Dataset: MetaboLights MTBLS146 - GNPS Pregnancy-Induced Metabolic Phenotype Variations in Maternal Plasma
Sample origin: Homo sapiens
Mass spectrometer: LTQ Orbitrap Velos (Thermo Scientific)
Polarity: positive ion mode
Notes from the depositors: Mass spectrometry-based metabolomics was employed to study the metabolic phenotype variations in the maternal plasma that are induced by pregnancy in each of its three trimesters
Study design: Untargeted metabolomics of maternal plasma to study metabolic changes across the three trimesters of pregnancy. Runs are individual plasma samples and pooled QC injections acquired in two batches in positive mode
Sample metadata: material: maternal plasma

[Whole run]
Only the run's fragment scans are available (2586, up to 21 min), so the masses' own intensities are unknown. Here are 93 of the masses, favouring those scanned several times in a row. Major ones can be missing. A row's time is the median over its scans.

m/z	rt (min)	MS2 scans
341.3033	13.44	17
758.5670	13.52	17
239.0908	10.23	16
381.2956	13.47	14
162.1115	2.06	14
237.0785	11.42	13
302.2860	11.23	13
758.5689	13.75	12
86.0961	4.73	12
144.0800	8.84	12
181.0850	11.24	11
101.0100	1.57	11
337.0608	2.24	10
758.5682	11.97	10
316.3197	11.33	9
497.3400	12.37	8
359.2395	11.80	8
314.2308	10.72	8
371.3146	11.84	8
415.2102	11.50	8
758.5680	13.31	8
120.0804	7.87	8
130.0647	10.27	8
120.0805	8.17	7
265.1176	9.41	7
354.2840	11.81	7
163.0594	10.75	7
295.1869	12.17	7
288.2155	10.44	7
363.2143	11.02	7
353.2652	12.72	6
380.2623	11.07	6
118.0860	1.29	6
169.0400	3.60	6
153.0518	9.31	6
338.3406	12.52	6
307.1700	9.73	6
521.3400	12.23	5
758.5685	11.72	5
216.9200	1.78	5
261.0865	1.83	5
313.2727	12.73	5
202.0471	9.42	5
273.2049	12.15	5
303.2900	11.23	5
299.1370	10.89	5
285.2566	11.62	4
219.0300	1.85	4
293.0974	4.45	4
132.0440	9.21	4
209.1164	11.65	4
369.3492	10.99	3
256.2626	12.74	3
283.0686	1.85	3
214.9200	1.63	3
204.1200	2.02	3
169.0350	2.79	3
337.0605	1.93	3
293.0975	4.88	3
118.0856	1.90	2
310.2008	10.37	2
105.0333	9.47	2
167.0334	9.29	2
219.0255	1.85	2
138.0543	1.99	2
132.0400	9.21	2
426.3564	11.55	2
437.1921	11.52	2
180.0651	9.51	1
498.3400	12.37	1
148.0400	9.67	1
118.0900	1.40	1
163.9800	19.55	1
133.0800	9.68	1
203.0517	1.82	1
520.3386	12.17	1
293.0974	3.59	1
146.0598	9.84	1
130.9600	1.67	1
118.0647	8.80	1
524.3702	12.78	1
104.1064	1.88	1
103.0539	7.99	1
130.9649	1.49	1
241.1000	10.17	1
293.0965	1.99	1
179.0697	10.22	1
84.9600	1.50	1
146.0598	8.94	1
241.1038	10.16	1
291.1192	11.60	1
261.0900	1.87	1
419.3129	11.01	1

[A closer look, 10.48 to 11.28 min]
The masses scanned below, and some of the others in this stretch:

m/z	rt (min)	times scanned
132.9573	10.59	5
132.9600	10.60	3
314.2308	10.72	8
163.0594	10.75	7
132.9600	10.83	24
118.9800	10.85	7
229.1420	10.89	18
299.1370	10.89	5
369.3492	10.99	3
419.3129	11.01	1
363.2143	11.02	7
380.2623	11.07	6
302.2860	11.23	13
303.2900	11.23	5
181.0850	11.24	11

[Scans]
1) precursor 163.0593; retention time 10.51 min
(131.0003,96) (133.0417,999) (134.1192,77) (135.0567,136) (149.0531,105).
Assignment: Best ion formula, uncertain: C6H11O5+. A better scan would help confirm this. Some main peaks are unassigned, so the spectrum may be mixed.

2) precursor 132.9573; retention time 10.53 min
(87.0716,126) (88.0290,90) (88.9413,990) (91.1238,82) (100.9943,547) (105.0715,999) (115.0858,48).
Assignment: Likely inorganic or metal-containing ion. A better scan would help confirm this.

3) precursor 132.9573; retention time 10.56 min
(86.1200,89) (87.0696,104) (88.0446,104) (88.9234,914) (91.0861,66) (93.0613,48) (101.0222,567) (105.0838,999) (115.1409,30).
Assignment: Likely inorganic or metal-containing ion. A better scan would help confirm this.

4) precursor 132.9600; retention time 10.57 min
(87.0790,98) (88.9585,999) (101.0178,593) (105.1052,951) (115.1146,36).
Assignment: Likely inorganic or metal-containing ion. A better scan would help confirm this.

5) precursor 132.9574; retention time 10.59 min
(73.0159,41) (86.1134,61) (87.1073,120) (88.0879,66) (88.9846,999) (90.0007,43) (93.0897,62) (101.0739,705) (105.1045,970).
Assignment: Likely inorganic or metal-containing ion. A better scan would help confirm this.

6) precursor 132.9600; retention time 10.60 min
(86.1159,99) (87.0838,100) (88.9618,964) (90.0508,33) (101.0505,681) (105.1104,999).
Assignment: Likely inorganic or metal-containing ion. A better scan would help confirm this.

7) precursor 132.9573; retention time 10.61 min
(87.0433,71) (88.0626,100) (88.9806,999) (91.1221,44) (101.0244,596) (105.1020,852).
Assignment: Likely inorganic or metal-containing ion. A better scan would help confirm this.

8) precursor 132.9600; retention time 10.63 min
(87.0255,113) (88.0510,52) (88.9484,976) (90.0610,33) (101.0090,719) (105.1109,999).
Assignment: Likely inorganic or metal-containing ion. A better scan would help confirm this.

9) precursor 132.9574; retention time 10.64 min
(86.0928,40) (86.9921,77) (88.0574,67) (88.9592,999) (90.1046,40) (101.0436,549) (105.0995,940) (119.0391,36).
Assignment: Likely inorganic or metal-containing ion. A better scan would help confirm this.

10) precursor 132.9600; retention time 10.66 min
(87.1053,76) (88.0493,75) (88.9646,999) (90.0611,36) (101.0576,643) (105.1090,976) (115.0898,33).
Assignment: Likely inorganic or metal-containing ion. A better scan would help confirm this.

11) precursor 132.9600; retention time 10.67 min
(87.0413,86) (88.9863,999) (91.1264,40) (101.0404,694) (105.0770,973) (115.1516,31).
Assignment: Likely inorganic or metal-containing ion. A better scan would help confirm this.

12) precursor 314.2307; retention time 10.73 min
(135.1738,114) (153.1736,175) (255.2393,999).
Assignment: Best ion formula, uncertain: C17H32NO4+. A better scan would help confirm this. Some main peaks are unassigned, so the spectrum may be mixed.

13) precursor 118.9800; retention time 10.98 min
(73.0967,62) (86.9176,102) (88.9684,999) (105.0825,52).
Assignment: Likely inorganic or metal-containing ion. A better scan would help confirm this.

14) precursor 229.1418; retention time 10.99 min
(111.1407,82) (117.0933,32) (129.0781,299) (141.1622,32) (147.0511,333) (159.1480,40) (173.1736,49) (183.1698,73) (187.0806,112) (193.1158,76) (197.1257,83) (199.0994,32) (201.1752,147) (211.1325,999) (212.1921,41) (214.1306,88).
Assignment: Composition C12H21O4+; not identified further. A better scan would help confirm this.
Assigned peaks:
  211.1325 C12H19O3+ loss of H2O

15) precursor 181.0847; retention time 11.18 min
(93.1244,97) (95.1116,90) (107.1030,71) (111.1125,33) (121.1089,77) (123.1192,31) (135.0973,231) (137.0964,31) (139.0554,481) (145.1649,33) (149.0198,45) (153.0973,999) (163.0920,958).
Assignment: Best ion formula, uncertain: C10H13O3+. A better scan would help confirm this. Some main peaks are unassigned, so the spectrum may be mixed.

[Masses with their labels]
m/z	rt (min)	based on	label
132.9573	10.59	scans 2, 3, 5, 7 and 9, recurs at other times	probably an inorganic or metal-containing ion (perhaps background, or a peak's tail)
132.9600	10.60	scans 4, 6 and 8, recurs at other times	probably an inorganic or metal-containing ion (perhaps background, or a peak's tail)
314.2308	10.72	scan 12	tentatively C17H32NO4+ (the spectrum may be mixed)
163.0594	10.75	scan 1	tentatively C6H11O5+ (the spectrum may be mixed)
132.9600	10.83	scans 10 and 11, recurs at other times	probably an inorganic or metal-containing ion (perhaps background, or a peak's tail)
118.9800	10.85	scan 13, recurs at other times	probably an inorganic or metal-containing ion (perhaps background, or a peak's tail)
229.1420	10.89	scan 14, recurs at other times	probably C12H21O4+ (perhaps background, or a peak's tail)
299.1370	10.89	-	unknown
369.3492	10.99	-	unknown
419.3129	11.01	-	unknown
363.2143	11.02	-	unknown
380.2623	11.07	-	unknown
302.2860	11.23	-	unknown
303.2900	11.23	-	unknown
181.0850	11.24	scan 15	tentatively C10H13O3+ (the spectrum may be mixed)